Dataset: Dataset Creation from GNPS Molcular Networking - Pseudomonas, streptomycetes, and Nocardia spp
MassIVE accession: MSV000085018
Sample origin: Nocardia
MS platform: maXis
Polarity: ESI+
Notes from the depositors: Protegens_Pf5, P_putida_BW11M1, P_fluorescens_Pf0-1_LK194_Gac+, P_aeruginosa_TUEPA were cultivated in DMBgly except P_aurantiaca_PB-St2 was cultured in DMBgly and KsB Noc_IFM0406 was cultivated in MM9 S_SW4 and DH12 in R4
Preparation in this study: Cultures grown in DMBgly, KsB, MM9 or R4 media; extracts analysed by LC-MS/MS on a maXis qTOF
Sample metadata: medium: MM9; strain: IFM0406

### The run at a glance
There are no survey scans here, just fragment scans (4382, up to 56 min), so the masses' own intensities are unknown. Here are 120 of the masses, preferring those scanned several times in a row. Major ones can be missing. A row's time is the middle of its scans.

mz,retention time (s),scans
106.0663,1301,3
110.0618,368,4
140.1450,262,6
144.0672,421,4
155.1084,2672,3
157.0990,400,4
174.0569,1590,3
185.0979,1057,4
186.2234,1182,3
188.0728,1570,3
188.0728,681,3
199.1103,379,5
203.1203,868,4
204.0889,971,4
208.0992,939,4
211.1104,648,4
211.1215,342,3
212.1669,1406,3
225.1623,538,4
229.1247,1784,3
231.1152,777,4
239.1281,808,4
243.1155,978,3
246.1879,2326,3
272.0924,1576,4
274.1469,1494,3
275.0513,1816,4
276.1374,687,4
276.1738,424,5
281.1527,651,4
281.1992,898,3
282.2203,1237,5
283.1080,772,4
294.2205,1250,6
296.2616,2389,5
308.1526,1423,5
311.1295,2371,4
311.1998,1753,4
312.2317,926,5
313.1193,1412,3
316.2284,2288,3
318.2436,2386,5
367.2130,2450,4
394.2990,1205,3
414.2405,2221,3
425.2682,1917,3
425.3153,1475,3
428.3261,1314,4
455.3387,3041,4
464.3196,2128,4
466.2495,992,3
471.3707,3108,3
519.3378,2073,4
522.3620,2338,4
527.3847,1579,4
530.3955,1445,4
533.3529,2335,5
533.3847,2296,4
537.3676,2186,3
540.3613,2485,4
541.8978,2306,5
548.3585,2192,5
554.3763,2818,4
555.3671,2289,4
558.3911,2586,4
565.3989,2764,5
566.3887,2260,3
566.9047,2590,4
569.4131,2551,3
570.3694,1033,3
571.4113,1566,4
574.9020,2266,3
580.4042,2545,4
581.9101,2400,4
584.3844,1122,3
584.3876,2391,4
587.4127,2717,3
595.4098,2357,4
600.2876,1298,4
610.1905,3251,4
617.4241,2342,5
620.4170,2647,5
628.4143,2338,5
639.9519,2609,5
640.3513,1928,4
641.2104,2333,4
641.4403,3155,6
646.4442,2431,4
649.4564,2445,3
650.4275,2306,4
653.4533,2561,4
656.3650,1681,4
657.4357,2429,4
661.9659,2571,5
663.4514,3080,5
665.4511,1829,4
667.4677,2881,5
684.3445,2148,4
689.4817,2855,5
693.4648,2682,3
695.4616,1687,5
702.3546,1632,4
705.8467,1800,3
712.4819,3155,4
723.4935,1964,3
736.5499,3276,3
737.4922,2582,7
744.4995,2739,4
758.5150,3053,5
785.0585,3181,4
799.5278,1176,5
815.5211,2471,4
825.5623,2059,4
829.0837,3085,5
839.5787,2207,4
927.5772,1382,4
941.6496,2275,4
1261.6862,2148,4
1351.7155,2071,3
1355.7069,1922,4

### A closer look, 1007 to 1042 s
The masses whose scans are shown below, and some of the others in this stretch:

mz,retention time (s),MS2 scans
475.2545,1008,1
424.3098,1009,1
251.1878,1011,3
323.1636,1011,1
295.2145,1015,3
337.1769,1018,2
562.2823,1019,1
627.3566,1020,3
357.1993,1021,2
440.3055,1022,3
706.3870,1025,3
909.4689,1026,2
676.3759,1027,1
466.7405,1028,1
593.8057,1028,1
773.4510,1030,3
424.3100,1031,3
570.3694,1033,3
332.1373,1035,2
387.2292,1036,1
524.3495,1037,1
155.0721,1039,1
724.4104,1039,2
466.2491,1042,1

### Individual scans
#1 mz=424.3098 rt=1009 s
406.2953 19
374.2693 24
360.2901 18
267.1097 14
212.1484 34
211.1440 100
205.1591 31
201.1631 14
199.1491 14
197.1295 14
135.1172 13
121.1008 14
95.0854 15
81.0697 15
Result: Ion formula probably C24H42NO5+. (p = 0.88).
Peaks: 81.0697: C6H9+; 95.0854: C7H11+; 121.1008: C9H13+; 135.1172: C10H15+; 199.1491: C15H19+; 201.1631: C15H21+; 205.1591: C14H21O+; 360.2901: C23H38NO2+; 374.2693: C23H36NO3+; 406.2953: C24H40NO4+

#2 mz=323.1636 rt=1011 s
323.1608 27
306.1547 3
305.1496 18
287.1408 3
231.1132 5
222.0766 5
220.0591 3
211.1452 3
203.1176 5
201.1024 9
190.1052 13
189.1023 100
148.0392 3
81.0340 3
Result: C16H23N2O5+; most likely C16H22N2O5 as [M+H]+. No structure assigned. (p = 0.96).
Possible structures for C16H22N2O5 [M+H]+ (probability): 22% Cc1cc2nc(C)c(=O)n(CC(O)C(O)C(O)CO)c2cc1C (in silico); 4% CC1CCn2c(=O)n(CC(O)C(O)C(O)CO)c3cccc1c32; 74% other
Peaks: 189.1023: C11H13N2O+; 201.1024: C12H13N2O+; 203.1176: C12H15N2O+; 222.0766: C11H12NO4+; 231.1132: C13H15N2O2+; 305.1496: C16H21N2O4+; 323.1608: C16H23N2O5+ precursor

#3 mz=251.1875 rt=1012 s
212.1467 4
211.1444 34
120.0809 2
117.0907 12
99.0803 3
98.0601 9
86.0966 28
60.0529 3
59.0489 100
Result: Small ions: 86.0966 C5H12N+, 59.0489 C3H7O+.

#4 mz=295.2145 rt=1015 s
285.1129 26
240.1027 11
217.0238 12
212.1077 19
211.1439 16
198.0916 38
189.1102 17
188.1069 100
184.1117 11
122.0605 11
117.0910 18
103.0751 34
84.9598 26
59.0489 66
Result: Small ions: 59.0489 C3H7O+.

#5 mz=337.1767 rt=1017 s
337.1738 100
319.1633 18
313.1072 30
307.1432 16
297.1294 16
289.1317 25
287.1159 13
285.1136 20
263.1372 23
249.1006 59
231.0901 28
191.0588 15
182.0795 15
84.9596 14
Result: Reads as metal adduct ion. (p = 0.58)

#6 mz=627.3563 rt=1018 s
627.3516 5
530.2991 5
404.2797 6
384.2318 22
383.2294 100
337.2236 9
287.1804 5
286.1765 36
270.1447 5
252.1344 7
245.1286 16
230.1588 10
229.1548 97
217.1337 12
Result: C32H47N6O7+; most likely C32H46N6O7 as [M+H]+. No structure assigned. (p = 0.97). Class: Polypeptides.
Possible structures for C32H46N6O7 [M+H]+ (probability): 43% Isoleucine, L-prolyl-phenylalanyl-prolylglycyl-prolyl-, CCC(C)C(NC(=O)C1CCCN1C(=O)CNC(=O)C1CCCN1C(=O)C(Cc1ccccc1)NC(=O)C1CCCN1)C(=O)O; 3% CC(C)CC(NC(=O)C1CCCN1C(=O)CNC(=O)C1CCCN1C(=O)C(Cc1ccccc1)NC(=O)C1CCCN1)C(=O)O (in silico); 54% other
Peaks: 217.1337: C13H17N2O+; 229.1548: C11H21N2O3+; 245.1286: C14H17N2O2+; 252.1344: C12H18N3O3+; 270.1447: C12H20N3O4+; 286.1765: C13H24N3O4+; 383.2294: C18H31N4O5+; 530.2991: C27H40N5O6+; 627.3516: C32H47N6O7+ precursor

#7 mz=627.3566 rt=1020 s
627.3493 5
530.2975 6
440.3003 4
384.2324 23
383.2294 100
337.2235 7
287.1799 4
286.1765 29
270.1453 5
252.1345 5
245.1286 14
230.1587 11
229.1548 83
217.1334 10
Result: C32H47N6O7+; most likely C32H46N6O7 as [M+H]+. No structure assigned. (p = 0.97). Class: Polypeptides.
Possible structures for C32H46N6O7 [M+H]+ (probability): 43% Isoleucine, L-prolyl-phenylalanyl-prolylglycyl-prolyl-, CCC(C)C(NC(=O)C1CCCN1C(=O)CNC(=O)C1CCCN1C(=O)C(Cc1ccccc1)NC(=O)C1CCCN1)C(=O)O; 3% CC(C)CC(NC(=O)C1CCCN1C(=O)CNC(=O)C1CCCN1C(=O)C(Cc1ccccc1)NC(=O)C1CCCN1)C(=O)O (in silico); 54% other
Peaks: 217.1334: C13H17N2O+; 229.1548: C11H21N2O3+; 245.1286: C14H17N2O2+; 252.1345: C12H18N3O3+; 270.1453: C12H20N3O4+; 286.1765: C13H24N3O4+; 383.2294: C18H31N4O5+; 530.2975: C27H40N5O6+; 627.3493: C32H47N6O7+ precursor

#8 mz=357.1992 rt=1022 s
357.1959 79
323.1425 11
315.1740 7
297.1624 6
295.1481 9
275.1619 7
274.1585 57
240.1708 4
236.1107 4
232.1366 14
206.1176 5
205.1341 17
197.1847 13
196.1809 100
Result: Candidate ion formulas, none certain: C16H29N4O3S+, score 0.29.

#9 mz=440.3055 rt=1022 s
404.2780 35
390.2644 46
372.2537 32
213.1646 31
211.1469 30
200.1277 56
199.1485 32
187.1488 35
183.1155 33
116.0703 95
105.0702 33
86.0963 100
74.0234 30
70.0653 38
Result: Ion formula probably C24H42NO6+. (p = 0.77).
Peaks: 70.0653: C4H8N+; 74.0234: C2H4NO2+; 86.0963: C5H12N+; 105.0702: C8H9+; 116.0703: C5H10NO2+; 187.1488: C14H19+; 199.1485: C15H19+; 200.1277: C10H18NO3+; 211.1469: C16H19+; 213.1646: C16H21+; 372.2537: C23H34NO3+; 390.2644: C23H36NO4+; 404.2780: C24H38NO4+

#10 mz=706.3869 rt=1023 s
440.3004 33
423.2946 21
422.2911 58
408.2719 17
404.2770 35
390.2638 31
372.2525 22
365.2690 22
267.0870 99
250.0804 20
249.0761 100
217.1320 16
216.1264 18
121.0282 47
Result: Unassigned.

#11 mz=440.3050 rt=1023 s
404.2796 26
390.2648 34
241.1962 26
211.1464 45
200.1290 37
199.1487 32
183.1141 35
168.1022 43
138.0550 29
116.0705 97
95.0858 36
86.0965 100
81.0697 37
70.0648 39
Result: Ion formula probably C24H42NO6+. (p = 0.77).
Peaks: 70.0648: C4H8N+; 81.0697: C6H9+; 86.0965: C5H12N+; 95.0858: C7H11+; 116.0705: C5H10NO2+; 138.0550: C7H8NO2+; 168.1022: C9H14NO2+; 199.1487: C15H19+; 200.1290: C10H18NO3+; 241.1962: C18H25+; 390.2648: C23H36NO4+; 404.2796: C24H38NO4+

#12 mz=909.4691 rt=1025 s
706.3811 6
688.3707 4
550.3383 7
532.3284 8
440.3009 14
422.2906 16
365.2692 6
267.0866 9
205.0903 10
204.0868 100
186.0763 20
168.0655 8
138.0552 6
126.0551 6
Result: C45H69N2O17+; most likely C45H68N2O17 as [M+H]+. No structure assigned. (p = 0.98).
Peaks: 126.0551: C6H8NO2+; 138.0552: C7H8NO2+; 168.0655: C8H10NO3+; 186.0763: C8H12NO4+; 204.0868: C8H14NO5+; 267.0866: C13H15O6+; 365.2692: C22H37O4+; 422.2906: C24H40NO5+; 440.3009: C24H42NO6+; 532.3284: C30H46NO7+; 550.3383: C30H48NO8+; 706.3811: C37H56NO12+

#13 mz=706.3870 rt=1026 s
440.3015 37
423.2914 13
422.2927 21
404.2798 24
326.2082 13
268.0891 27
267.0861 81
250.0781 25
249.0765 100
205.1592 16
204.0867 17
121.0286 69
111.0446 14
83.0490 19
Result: Small ions: 111.0446 C6H7O2+. Candidate ion formulas, none certain: C37H56NO12+, score 0.13.

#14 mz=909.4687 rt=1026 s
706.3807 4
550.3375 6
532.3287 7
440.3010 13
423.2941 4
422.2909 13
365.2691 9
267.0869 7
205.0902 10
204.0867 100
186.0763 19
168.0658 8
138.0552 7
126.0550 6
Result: C45H69N2O17+; most likely C45H68N2O17 as [M+H]+. No structure assigned. (p = 0.98).
Peaks: 126.0550: C6H8NO2+; 138.0552: C7H8NO2+; 168.0658: C8H10NO3+; 186.0763: C8H12NO4+; 204.0867: C8H14NO5+; 267.0869: C13H15O6+; 365.2691: C22H37O4+; 422.2909: C24H40NO5+; 440.3010: C24H42NO6+; 532.3287: C30H46NO7+; 550.3375: C30H48NO8+; 706.3807: C37H56NO12+

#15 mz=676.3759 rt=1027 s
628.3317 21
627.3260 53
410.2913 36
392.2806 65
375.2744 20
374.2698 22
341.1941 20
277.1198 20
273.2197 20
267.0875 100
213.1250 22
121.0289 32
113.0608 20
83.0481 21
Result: Small ions: 113.0608 C6H9O2+.

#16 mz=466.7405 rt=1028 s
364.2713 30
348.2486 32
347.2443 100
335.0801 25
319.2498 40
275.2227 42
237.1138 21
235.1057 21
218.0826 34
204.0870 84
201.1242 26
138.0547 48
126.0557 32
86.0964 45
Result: Small ions: 126.0557 C6H8NO2+, 86.0964 C5H12N+.

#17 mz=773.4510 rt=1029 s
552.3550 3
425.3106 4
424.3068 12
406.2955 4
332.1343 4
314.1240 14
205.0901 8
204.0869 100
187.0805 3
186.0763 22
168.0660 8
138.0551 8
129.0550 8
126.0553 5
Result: C38H65N2O14+; most likely C38H64N2O14 as [M+H]+. No structure assigned. (p = 0.79).
Peaks: 126.0553: C6H8NO2+; 129.0550: C6H9O3+; 138.0551: C7H8NO2+; 168.0660: C8H10NO3+; 186.0763: C8H12NO4+; 204.0869: C8H14NO5+; 314.1240: C14H20NO7+; 406.2955: C24H40NO4+; 424.3068: C24H42NO5+

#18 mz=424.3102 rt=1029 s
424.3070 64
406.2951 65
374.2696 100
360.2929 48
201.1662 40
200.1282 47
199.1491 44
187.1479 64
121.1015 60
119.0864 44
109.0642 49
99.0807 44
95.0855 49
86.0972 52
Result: C24H42NO5+; most likely C24H41NO5 as [M+H]+. No structure assigned. (p = 0.80).
Peaks: 86.0972: C5H12N+; 95.0855: C7H11+; 99.0807: C6H11O+; 109.0642: C7H9O+; 119.0864: C9H11+; 121.1015: C9H13+; 187.1479: C14H19+; 199.1491: C15H19+; 200.1282: C10H18NO3+; 374.2696: C23H36NO3+; 406.2951: C24H40NO4+; 424.3070: C24H42NO5+ precursor

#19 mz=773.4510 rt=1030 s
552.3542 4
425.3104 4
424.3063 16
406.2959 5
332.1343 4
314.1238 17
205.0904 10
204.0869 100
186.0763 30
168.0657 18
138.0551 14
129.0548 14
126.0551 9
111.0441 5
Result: C38H65N2O14+; most likely C38H64N2O14 as [M+H]+. No structure assigned. (p = 0.78).
Peaks: 111.0441: C6H7O2+; 126.0551: C6H8NO2+; 129.0548: C6H9O3+; 138.0551: C7H8NO2+; 168.0657: C8H10NO3+; 186.0763: C8H12NO4+; 204.0869: C8H14NO5+; 314.1238: C14H20NO7+; 406.2959: C24H40NO4+; 424.3063: C24H42NO5+; 552.3542: C30H50NO8+

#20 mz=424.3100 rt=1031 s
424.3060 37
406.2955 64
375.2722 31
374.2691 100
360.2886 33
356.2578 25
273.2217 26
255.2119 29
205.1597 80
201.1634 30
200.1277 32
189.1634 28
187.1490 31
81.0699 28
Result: The ion is C24H42NO5+. (p = 1.00).
Peaks: 81.0699: C6H9+; 187.1490: C14H19+; 189.1634: C14H21+; 200.1277: C10H18NO3+; 201.1634: C15H21+; 205.1597: C14H21O+; 273.2217: C19H29O+; 356.2578: C23H34NO2+; 360.2886: C23H38NO2+; 374.2691: C23H36NO3+; 406.2955: C24H40NO4+; 424.3060: C24H42NO5+ precursor

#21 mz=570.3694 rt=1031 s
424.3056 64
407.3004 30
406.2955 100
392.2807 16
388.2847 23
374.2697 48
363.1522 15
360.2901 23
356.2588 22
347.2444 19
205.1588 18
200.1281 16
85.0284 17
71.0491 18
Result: C30H52NO9+; most likely C30H51NO9 as [M+H]+. No structure assigned. (p = 0.93).
Peaks: 71.0491: C4H7O+; 85.0284: C4H5O2+; 200.1281: C10H18NO3+; 205.1588: C14H21O+; 347.2444: C18H35O6+; 360.2901: C23H38NO2+; 363.1522: C15H25NO9+•; 374.2697: C23H36NO3+; 388.2847: C24H38NO3+; 392.2807: C23H38NO4+; 406.2955: C24H40NO4+; 424.3056: C24H42NO5+

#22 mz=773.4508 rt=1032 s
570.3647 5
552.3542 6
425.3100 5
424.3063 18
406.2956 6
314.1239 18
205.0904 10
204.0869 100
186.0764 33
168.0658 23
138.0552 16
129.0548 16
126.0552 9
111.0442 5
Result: C38H65N2O14+; most likely C38H64N2O14 as [M+H]+. No structure assigned. (p = 0.78).
Peaks: 111.0442: C6H7O2+; 126.0552: C6H8NO2+; 129.0548: C6H9O3+; 138.0552: C7H8NO2+; 168.0658: C8H10NO3+; 186.0764: C8H12NO4+; 204.0869: C8H14NO5+; 314.1239: C14H20NO7+; 406.2956: C24H40NO4+; 424.3063: C24H42NO5+; 552.3542: C30H50NO8+; 570.3647: C30H52NO9+

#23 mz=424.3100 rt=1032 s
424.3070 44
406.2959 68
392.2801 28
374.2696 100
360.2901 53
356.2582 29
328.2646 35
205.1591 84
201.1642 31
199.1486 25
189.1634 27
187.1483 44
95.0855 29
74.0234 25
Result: The ion is C24H42NO5+. (p = 1.00).
Peaks: 74.0234: C2H4NO2+; 95.0855: C7H11+; 187.1483: C14H19+; 189.1634: C14H21+; 199.1486: C15H19+; 201.1642: C15H21+; 205.1591: C14H21O+; 328.2646: C22H34NO+; 356.2582: C23H34NO2+; 360.2901: C23H38NO2+; 374.2696: C23H36NO3+; 392.2801: C23H38NO4+; 406.2959: C24H40NO4+; 424.3070: C24H42NO5+ precursor

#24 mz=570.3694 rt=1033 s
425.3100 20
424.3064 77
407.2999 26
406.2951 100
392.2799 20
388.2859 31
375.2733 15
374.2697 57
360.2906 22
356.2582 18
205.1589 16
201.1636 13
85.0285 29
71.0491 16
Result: [M+H]+ of C30H51NO9; a weak lead is Brasilicardin C, COC(CC1C(C)=CCC2C1(C)CCC1C(C)(C)C(O)C(OC3OC(C)C(O)C(O)C3O)CC12C)C(N)C(=O)O or something close to it. (p = 0.50).
Peaks: 71.0491: C4H7O+; 85.0285: C4H5O2+; 201.1636: C15H21+; 205.1589: C14H21O+; 360.2906: C23H38NO2+; 374.2697: C23H36NO3+; 388.2859: C24H38NO3+; 392.2799: C23H38NO4+; 406.2951: C24H40NO4+; 424.3064: C24H42NO5+

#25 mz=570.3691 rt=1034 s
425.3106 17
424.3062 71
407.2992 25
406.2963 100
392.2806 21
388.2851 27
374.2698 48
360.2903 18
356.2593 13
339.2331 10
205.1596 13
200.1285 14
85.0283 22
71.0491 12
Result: [M+H]+ of C30H51NO9; a weak lead is Brasilicardin C, COC(CC1C(C)=CCC2C1(C)CCC1C(C)(C)C(O)C(OC3OC(C)C(O)C(O)C3O)CC12C)C(N)C(=O)O or something close to it. (p = 0.50).
Peaks: 71.0491: C4H7O+; 85.0283: C4H5O2+; 200.1285: C10H18NO3+; 205.1596: C14H21O+; 360.2903: C23H38NO2+; 374.2698: C23H36NO3+; 388.2851: C24H38NO3+; 392.2806: C23H38NO4+; 406.2963: C24H40NO4+; 424.3062: C24H42NO5+

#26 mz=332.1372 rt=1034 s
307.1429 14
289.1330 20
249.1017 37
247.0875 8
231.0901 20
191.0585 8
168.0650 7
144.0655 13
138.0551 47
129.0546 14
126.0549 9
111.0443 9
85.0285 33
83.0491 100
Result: Neutral losses: C8H13NO5 to 129.0546. Small ions: 144.0655 C6H10NO3+, 85.0285 C4H5O2+.

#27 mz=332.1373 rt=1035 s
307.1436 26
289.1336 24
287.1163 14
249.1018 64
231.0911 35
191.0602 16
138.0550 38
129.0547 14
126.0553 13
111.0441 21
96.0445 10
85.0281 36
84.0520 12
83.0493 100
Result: Neutral losses: C8H13NO5 to 129.0547. Small ions: 85.0281 C4H5O2+.

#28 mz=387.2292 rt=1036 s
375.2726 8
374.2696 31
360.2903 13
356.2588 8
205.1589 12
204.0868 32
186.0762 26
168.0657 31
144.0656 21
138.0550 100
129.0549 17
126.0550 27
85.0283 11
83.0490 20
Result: Small ions: 144.0656 C6H10NO3+, 85.0283 C4H5O2+.

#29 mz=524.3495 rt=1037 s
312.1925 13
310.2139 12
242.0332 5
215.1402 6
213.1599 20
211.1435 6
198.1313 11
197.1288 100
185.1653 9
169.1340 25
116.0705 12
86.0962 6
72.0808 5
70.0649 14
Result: [M+H]+ of C26H45N5O6; a weak lead is CC(C)CC(NC(=O)C(N)C(C)C)C(=O)N1CCCC1C(=O)NC(C(=O)N1CCCC1C(=O)O)C(C)C or something close to it. (p = 0.58). Class: Polypeptides.
Peaks: 70.0649: C4H8N+; 72.0808: C4H10N+; 86.0962: C5H12N+; 116.0705: C5H10NO2+; 169.1340: C9H17N2O+; 185.1653: C10H21N2O+; 197.1288: C10H17N2O2+; 211.1435: C11H19N2O2+; 213.1599: C11H21N2O2+; 215.1402: C10H19N2O3+; 310.2139: C16H28N3O3+; 312.1925: C15H26N3O4+

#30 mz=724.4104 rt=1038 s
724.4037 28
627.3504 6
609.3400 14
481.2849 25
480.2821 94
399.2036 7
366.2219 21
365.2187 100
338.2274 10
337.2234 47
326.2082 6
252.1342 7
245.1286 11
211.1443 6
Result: C37H54N7O8+; most likely C37H53N7O8 as [M+H]+. No structure assigned. (p = 0.99). Class: Polypeptides.
Possible structures for C37H53N7O8 [M+H]+ (probability): 15% CCC(C)C(NC(=O)C1CCCN1C(=O)CNC(=O)C1CCCN1C(=O)C(Cc1ccccc1)NC(=O)C1CCCN1)C(=O)N1CCCC1C(=O)O (in silico); 3% CC(C)CC(NC(=O)C1CCCN1C(=O)CNC(=O)C1CCCN1C(=O)C(Cc1ccccc1)NC(=O)C1CCCN1)C(=O)N1CCCC1C(=O)O (in silico); 82% other
Peaks: 211.1443: C11H19N2O2+; 245.1286: C14H17N2O2+; 252.1342: C12H18N3O3+; 480.2821: C23H38N5O6+; 627.3504: C32H47N6O7+; 724.4037: C37H54N7O8+ precursor

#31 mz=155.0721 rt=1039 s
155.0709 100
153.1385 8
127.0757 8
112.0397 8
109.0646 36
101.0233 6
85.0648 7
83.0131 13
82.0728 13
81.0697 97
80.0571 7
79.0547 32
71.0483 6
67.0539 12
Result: The ion is C8H11O3+. (p = 0.99).
Peaks: 67.0539: C5H7+; 71.0483: C4H7O+; 79.0547: C6H7+; 81.0697: C6H9+; 83.0131: C4H3O2+; 85.0648: C5H9O+; 101.0233: C4H5O3+; 109.0646: C7H9O+; 127.0757: C7H11O2+; 155.0709: C8H11O3+ precursor

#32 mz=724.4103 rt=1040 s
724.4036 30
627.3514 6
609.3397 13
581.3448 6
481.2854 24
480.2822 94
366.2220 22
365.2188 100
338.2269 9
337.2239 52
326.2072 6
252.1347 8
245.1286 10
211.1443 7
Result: C37H54N7O8+; most likely C37H53N7O8 as [M+H]+. No structure assigned. (p = 0.98). Class: Polypeptides.
Possible structures for C37H53N7O8 [M+H]+ (probability): 15% CCC(C)C(NC(=O)C1CCCN1C(=O)CNC(=O)C1CCCN1C(=O)C(Cc1ccccc1)NC(=O)C1CCCN1)C(=O)N1CCCC1C(=O)O (in silico); 3% CC(C)CC(NC(=O)C1CCCN1C(=O)CNC(=O)C1CCCN1C(=O)C(Cc1ccccc1)NC(=O)C1CCCN1)C(=O)N1CCCC1C(=O)O (in silico); 82% other
Peaks: 211.1443: C11H19N2O2+; 245.1286: C14H17N2O2+; 252.1347: C12H18N3O3+; 480.2822: C23H38N5O6+; 627.3514: C32H47N6O7+; 724.4036: C37H54N7O8+ precursor

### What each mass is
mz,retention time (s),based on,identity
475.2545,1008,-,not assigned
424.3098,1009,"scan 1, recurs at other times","tentatively C24H42NO5+ (perhaps background, or a peak's tail)"
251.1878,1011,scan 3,not assigned
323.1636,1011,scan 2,probably C16H22N2O5 [M+H]+
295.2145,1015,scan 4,not assigned
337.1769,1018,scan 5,probably a metal adduct ion
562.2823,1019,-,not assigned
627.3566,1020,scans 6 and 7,probably C32H46N6O7 [M+H]+
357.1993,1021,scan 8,not assigned
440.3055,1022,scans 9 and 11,tentatively C24H42NO6+
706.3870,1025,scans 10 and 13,not assigned
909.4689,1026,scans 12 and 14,probably C45H68N2O17 [M+H]+
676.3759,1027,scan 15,not assigned
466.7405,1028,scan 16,not assigned
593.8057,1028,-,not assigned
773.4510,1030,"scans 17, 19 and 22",probably C38H64N2O14 [M+H]+
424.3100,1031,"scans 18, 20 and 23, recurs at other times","probably C24H41NO5 [M+H]+ (perhaps background, or a peak's tail)"
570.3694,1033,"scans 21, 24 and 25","tentatively Brasilicardin C or an isomer, C30H51NO9 [M+H]+"
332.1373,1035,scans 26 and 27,not assigned
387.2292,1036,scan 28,not assigned
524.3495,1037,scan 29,"tentatively CC(C)CC(NC(=O)C(N)C(C)C)C(=O)N1CCCC1C(=O)NC(C(=O)N1CCCC1C(=O)O)C(C)C or an isomer, C26H45N5O6 [M+H]+"
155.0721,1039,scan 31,C8H11O3+
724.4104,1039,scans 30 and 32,probably C37H53N7O8 [M+H]+
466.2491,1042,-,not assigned